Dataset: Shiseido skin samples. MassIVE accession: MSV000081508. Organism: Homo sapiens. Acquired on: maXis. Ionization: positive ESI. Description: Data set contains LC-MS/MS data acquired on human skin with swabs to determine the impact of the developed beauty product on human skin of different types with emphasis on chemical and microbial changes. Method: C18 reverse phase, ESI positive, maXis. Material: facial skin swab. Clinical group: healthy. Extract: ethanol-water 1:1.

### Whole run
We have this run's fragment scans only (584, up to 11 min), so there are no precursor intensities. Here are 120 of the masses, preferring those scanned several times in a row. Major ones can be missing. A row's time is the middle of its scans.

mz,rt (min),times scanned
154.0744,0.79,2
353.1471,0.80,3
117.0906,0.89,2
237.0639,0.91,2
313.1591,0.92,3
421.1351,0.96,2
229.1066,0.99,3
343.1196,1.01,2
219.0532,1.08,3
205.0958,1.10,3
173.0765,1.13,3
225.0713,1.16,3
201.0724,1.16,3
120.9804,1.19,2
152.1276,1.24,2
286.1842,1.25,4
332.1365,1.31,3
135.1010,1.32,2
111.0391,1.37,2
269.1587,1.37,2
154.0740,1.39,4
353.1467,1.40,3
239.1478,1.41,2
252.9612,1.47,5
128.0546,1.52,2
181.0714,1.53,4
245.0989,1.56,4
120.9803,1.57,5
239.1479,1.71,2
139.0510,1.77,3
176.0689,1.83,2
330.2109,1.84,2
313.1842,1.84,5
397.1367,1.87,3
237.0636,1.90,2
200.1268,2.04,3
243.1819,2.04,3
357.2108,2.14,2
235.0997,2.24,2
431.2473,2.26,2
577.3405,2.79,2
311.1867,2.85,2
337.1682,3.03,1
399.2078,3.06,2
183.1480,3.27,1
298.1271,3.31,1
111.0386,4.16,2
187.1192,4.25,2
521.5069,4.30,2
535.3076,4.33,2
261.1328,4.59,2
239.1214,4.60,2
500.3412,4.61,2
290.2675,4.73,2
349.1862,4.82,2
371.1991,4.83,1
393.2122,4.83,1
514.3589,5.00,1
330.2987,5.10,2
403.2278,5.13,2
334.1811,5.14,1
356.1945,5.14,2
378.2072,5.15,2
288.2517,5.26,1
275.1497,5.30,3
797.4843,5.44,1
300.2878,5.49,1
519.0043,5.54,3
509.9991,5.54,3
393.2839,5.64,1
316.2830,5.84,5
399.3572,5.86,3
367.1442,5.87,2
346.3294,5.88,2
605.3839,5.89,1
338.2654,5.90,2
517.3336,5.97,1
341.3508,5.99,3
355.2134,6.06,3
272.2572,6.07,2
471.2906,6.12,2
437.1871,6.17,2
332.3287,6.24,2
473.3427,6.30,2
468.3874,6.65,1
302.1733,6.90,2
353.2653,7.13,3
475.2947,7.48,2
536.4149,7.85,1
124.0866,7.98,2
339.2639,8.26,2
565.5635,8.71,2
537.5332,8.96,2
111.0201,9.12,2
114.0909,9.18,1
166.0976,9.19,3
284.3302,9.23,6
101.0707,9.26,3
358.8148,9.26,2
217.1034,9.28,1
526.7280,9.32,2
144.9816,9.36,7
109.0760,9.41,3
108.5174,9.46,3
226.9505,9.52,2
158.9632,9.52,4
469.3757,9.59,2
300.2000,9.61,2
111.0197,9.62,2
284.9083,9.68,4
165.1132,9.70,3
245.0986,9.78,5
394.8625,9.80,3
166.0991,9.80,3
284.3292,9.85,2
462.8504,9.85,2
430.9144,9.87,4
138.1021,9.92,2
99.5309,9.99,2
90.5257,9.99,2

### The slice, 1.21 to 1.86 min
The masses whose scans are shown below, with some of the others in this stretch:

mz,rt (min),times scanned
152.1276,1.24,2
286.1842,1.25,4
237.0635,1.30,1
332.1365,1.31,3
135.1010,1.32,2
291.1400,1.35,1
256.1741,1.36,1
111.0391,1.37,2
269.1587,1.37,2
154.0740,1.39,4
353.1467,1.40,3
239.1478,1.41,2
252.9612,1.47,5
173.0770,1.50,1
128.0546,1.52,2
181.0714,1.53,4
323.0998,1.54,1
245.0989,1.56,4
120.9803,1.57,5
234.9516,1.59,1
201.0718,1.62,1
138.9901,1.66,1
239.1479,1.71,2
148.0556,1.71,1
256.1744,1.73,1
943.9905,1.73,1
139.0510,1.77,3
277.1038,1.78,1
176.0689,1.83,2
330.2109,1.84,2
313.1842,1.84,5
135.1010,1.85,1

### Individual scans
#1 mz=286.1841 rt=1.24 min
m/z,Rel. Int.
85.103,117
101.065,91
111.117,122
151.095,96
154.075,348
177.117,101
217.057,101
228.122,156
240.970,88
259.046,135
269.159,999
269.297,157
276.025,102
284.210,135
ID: Ion formula C11H28NO7+; adduct and structure open. This scan alone may not settle the call.

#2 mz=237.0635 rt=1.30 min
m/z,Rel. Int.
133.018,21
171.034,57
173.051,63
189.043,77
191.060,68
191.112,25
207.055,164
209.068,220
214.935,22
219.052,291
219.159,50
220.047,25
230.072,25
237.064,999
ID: Reads as metal adduct ion. Estimated probability 0.63.

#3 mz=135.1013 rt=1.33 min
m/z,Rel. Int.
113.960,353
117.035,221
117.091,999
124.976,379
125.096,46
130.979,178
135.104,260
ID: Tentative composition C6H15O3+.

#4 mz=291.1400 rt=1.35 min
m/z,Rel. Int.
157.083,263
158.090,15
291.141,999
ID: Ion C11H24NaO7+, likely [M+Na]+ of C11H24O7; structure open. Another ion of the same compound would help confirm this. Estimated probability 0.76.
Peaks: 157.083 = C6H14NaO3+ loss of C5H10O4 | 291.141 = C11H24NaO7+ (precursor)

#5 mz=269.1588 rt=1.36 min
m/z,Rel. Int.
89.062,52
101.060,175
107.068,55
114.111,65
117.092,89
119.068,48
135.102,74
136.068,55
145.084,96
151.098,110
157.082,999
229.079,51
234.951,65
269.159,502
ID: Appears at about the same time as scan 4, and the two masses fit one molecule, C11H24O7, as [M+Na]+ there and [M+H]+ here. That would make the ion C11H25O7+.

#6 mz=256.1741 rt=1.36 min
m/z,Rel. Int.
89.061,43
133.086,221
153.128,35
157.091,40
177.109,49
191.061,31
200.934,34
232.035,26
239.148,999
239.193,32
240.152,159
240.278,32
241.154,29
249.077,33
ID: Likely pentaethylene glycol, OCCOCCOCCOCCOCCO (C10H22O6, [M+NH4]+). This scan alone may not settle the call. Estimated probability 0.82.
Peaks: 89.061 = C4H9O2+ (*CCOCCO) | 133.086 = C6H13O3+ (*CCOCCOCCO) | 239.148 = C10H23O6+ loss of NH3
Chance of each structure for C10H22O6 [M+NH4]+: pentaethylene glycol, OCCOCCOCCOCCOCCO (82%) | none of these (18%)

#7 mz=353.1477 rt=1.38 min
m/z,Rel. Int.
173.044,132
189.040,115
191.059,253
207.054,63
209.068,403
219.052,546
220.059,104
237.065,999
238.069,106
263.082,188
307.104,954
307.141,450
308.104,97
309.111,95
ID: Reads as metal adduct ion. Estimated probability 0.53.

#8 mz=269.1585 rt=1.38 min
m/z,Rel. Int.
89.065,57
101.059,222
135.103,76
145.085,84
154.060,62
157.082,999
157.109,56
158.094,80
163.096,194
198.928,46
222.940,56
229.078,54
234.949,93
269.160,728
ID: Comes out with scan 4, and together they fit one molecule, C11H24O7, as [M+Na]+ there and [M+H]+ here. So this ion is probably C11H25O7+.

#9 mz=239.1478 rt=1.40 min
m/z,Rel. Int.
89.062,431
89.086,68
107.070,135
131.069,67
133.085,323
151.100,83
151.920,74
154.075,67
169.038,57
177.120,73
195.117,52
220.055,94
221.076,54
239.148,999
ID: Elutes with scan 6, and the two masses fit one molecule, C10H22O6, as [M+NH4]+ there and [M+H]+ here. The ion is then C10H23O6+.
Peaks: 89.062 = C4H9O2+ loss of C6H14O4 | 107.070 = C4H11O3+ loss of C6H12O3 | 131.069 = C6H11O3+ | 133.085 = C6H13O3+ loss of C4H10O3 | 239.148 = C10H23O6+ (precursor)
Chance of each structure for C10H22O6 [M+H]+: pentaethylene glycol, OCCOCCOCCOCCOCCO (38%) | none of these (62%)

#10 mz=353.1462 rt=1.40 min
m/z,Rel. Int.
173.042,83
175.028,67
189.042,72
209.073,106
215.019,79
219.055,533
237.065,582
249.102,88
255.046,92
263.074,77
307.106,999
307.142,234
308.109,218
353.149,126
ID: Reads as metal adduct ion. Estimated probability 0.53.

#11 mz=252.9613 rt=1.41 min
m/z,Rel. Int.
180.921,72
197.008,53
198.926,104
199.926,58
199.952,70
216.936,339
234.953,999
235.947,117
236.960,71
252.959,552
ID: Reads as inorganic or metal-containing ion. Estimated probability 0.80.

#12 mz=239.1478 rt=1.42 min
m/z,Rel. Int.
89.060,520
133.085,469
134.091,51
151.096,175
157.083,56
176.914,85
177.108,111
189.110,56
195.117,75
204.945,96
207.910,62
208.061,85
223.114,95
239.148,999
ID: Comes out with scan 6, and together they fit one molecule, C10H22O6, as [M+NH4]+ there and [M+H]+ here. Likely pentaethylene glycol, OCCOCCOCCOCCOCCO (C10H22O6, [M+H]+). Estimated probability 0.86. Likely class: Organooxygen compounds. This scan alone may not settle the call.
Peaks: 89.060 = C4H9O2+ (*CCOCCO) | 133.085 = C6H13O3+ (*CCOCCOCCO) | 151.096 = C6H15O4+ (*OCCOCCOCCO) | 239.148 = C10H23O6+ (precursor)
Chance of each structure for C10H22O6 [M+H]+: pentaethylene glycol, OCCOCCOCCOCCOCCO (86%) | none of these (14%)

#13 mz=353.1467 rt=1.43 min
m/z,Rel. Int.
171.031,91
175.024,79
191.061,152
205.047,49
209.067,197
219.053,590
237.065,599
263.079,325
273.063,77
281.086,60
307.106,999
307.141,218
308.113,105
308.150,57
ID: Reads as metal adduct ion. Estimated probability 0.53.

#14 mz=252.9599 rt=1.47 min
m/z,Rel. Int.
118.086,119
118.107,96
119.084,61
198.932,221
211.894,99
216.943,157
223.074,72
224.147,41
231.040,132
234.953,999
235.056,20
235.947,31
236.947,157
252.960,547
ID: Reads as inorganic or metal-containing ion. Estimated probability 0.80.

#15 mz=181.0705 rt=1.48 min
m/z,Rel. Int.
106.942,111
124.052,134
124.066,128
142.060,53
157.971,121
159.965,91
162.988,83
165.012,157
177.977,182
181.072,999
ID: Ion formula C7H9N4O2+; adduct and structure open. This scan alone may not settle the call.

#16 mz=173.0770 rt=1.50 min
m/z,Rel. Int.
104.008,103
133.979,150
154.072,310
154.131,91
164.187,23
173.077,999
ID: Tentative composition C6H14NaO4+. Another ion of the same compound would help confirm this.

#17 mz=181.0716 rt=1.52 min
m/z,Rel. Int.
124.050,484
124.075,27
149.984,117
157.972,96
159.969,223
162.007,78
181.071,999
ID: Likely Theophylline, Cn1c(=O)c2[nH]cnc2n(C)c1=O (C7H8N4O2, [M+H]+).

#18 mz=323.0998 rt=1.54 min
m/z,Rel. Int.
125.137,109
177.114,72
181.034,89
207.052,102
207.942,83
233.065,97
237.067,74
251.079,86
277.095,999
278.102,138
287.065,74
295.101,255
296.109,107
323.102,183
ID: Tentative composition C16H16N2NaO4+. Estimated probability 0.61.
Peaks: 207.052 = C11H8N2NaO+ loss of C5H8O3 | 237.067 = C14H9N2O2+ | 277.095 = C15H14N2NaO2+ loss of CH2O2 | 323.102 = C16H16N2NaO4+ (precursor)

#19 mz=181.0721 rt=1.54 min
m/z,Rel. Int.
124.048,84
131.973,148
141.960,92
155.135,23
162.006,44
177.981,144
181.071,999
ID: Ion formula C7H9N4O2+; adduct and structure open. This scan alone may not settle the call.

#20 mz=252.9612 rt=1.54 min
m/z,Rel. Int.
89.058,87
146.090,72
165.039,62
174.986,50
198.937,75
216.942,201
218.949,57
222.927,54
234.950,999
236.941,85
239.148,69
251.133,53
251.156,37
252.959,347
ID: Reads as inorganic or metal-containing ion. This scan alone may not settle the call. Estimated probability 0.74.

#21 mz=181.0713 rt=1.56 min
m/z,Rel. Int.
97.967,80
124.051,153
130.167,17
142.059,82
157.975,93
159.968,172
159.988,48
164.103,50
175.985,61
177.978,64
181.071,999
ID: Tentative composition C7H9N4O2+.

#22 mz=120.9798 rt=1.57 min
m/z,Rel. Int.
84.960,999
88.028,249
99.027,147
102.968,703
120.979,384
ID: Reads as calcium adduct ion (CaCH5O4+). This scan alone may not settle the call. Estimated probability 0.81.

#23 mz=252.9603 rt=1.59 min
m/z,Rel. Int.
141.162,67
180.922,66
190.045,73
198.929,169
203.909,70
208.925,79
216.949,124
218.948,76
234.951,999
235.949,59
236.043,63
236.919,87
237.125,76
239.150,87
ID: Reads as inorganic or metal-containing ion. Estimated probability 0.80.

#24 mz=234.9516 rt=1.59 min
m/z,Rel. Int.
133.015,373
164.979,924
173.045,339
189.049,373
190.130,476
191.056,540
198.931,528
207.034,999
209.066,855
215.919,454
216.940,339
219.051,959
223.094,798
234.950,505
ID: Precursor loses H2O to 216.940, 2 H2O to 198.931.

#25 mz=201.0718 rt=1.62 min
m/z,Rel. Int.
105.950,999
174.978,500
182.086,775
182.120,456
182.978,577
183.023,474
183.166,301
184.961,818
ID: Reads as inorganic or metal-containing ion. This scan alone may not settle the call. Estimated probability 0.69.

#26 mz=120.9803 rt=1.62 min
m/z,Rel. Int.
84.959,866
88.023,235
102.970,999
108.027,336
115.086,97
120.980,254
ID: Precursor loses H2O to 102.970, 2 H2O to 84.959.

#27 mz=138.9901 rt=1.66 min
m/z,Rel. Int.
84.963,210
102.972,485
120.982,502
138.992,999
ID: Reads as calcium adduct ion (CaCH7O5+). This scan alone may not settle the call. Estimated probability 0.81.

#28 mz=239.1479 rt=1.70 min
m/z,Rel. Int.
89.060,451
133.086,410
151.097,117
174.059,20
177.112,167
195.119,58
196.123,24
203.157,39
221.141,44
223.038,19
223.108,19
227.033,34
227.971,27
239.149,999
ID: Likely pentaethylene glycol, OCCOCCOCCOCCOCCO (C10H22O6, [M+H]+). Estimated probability 0.87.
Peaks: 89.060 = C4H9O2+ (*CCOCCO) | 133.086 = C6H13O3+ (*CCOCCOCCO) | 151.097 = C6H15O4+ (*OCCOCCOCCO) | 177.112 = C8H17O4+ (*CCOCCOCCOCCO) | 239.149 = C10H23O6+ (precursor)
Chance of each structure for C10H22O6 [M+H]+: pentaethylene glycol, OCCOCCOCCOCCOCCO (87%) | none of these (13%)

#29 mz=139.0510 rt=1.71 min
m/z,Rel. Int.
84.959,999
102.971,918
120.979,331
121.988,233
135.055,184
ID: Reads as inorganic or metal-containing ion. Estimated probability 0.80.

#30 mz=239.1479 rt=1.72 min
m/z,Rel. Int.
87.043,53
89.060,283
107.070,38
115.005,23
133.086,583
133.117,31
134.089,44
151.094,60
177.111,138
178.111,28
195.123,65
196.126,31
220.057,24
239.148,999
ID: Likely pentaethylene glycol, OCCOCCOCCOCCOCCO (C10H22O6, [M+H]+). Estimated probability 0.86. Likely class: Organooxygen compounds.
Peaks: 87.043 = C4H7O2+ | 89.060 = C4H9O2+ (*CCOCCO) | 107.070 = C4H11O3+ (*OCCOCCO) | 133.086 = C6H13O3+ (*CCOCCOCCO) | 177.111 = C8H17O4+ (*CCOCCOCCOCCO) | 195.123 = C8H19O5+ loss of C2H4O | 239.148 = C10H23O6+ (precursor)
Chance of each structure for C10H22O6 [M+H]+: pentaethylene glycol, OCCOCCOCCOCCOCCO (86%) | none of these (14%)

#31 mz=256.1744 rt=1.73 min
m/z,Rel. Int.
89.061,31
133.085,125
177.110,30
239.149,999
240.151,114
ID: Comes out with scan 28, and the two masses fit one molecule, C10H22O6, as [M+H]+ there and [M+NH4]+ here. Likely pentaethylene glycol, OCCOCCOCCOCCOCCO (C10H22O6, [M+NH4]+). Estimated probability 0.88. Likely class: Organooxygen compounds.
Peaks: 133.085 = C6H13O3+ (*CCOCCOCCO) | 239.149 = C10H23O6+ loss of NH3
Chance of each structure for C10H22O6 [M+NH4]+: pentaethylene glycol, OCCOCCOCCOCCOCCO (88%) | none of these (12%)

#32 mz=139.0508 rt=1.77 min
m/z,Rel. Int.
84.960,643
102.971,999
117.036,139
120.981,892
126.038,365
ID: Reads as inorganic or metal-containing ion. Estimated probability 0.80.

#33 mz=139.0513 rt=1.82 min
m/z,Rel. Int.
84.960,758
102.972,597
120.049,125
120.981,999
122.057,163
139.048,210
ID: Reads as inorganic or metal-containing ion. Estimated probability 0.80.

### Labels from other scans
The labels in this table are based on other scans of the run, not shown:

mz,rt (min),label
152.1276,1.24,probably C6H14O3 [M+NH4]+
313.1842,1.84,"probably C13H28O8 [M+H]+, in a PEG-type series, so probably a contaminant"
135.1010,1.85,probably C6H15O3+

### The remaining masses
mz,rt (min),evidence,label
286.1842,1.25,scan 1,probably C11H28NO7+
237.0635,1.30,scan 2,probably a metal adduct ion
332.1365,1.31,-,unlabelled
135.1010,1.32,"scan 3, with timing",probably [M+H]+ of the molecule that gives 152.1276 (C6H14O3)
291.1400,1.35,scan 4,probably C11H24O7 [M+Na]+
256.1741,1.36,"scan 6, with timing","probably [M+NH4]+ of the molecule that gives 239.1478 (likely pentaethylene glycol), usually a lab contaminant"
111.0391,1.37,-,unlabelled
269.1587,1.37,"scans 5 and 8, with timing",probably [M+H]+ of the molecule that gives 291.1400 (C11H24O7)
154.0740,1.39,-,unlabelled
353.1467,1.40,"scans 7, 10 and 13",probably a metal adduct ion
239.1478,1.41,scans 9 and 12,"likely pentaethylene glycol, C10H22O6 [M+H]+, usually a lab contaminant"
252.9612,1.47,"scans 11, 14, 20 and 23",probably an inorganic or metal-containing ion
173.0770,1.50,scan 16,tentatively C6H14NaO4+
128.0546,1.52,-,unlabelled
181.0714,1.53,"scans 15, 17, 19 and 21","likely Theophylline, C7H8N4O2 [M+H]+"
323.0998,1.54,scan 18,tentatively C16H16N2NaO4+
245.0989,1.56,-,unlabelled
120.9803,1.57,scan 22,probably a calcium adduct ion
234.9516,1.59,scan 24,unlabelled
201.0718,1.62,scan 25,probably an inorganic or metal-containing ion
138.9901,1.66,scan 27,probably a calcium adduct ion
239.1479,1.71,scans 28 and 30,"likely pentaethylene glycol, C10H22O6 [M+H]+, usually a lab contaminant"
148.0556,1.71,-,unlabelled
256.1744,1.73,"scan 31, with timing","probably [M+NH4]+ of the molecule that gives 239.1479 (likely pentaethylene glycol), usually a lab contaminant"
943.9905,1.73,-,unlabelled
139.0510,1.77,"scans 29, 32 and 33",probably an inorganic or metal-containing ion
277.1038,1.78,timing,"probably [M+K]+ of the molecule that gives 239.1479 (likely pentaethylene glycol), usually a lab contaminant"
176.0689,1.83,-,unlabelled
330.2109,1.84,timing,"probably [M+NH4]+ of the molecule that gives 313.1842 (C13H28O8), in a PEG-type series, so probably a contaminant"

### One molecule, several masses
- At 1.24 min, 2 masses probably come from one molecule, C6H14O3: 152.1276 [M+NH4]+ and 135.1010 [M+H]+.
- At 1.35 min, 2 masses probably come from one molecule, C11H24O7: 291.1400 [M+Na]+ and 269.1587 [M+H]+.
- At 1.41 min, 2 masses probably come from one molecule, likely pentaethylene glycol (C10H22O6), usually a lab contaminant: 239.1478 [M+H]+ and 256.1741 [M+NH4]+.
- At 1.71 min, 3 masses probably come from one molecule, likely pentaethylene glycol (C10H22O6), usually a lab contaminant: 239.1479 [M+H]+, 256.1744 [M+NH4]+ and 277.1038 [M+K]+.
- At 1.84 min, 2 masses probably come from one molecule, C13H28O8, in a PEG-type series, so probably a contaminant: 313.1842 [M+H]+ and 330.2109 [M+NH4]+.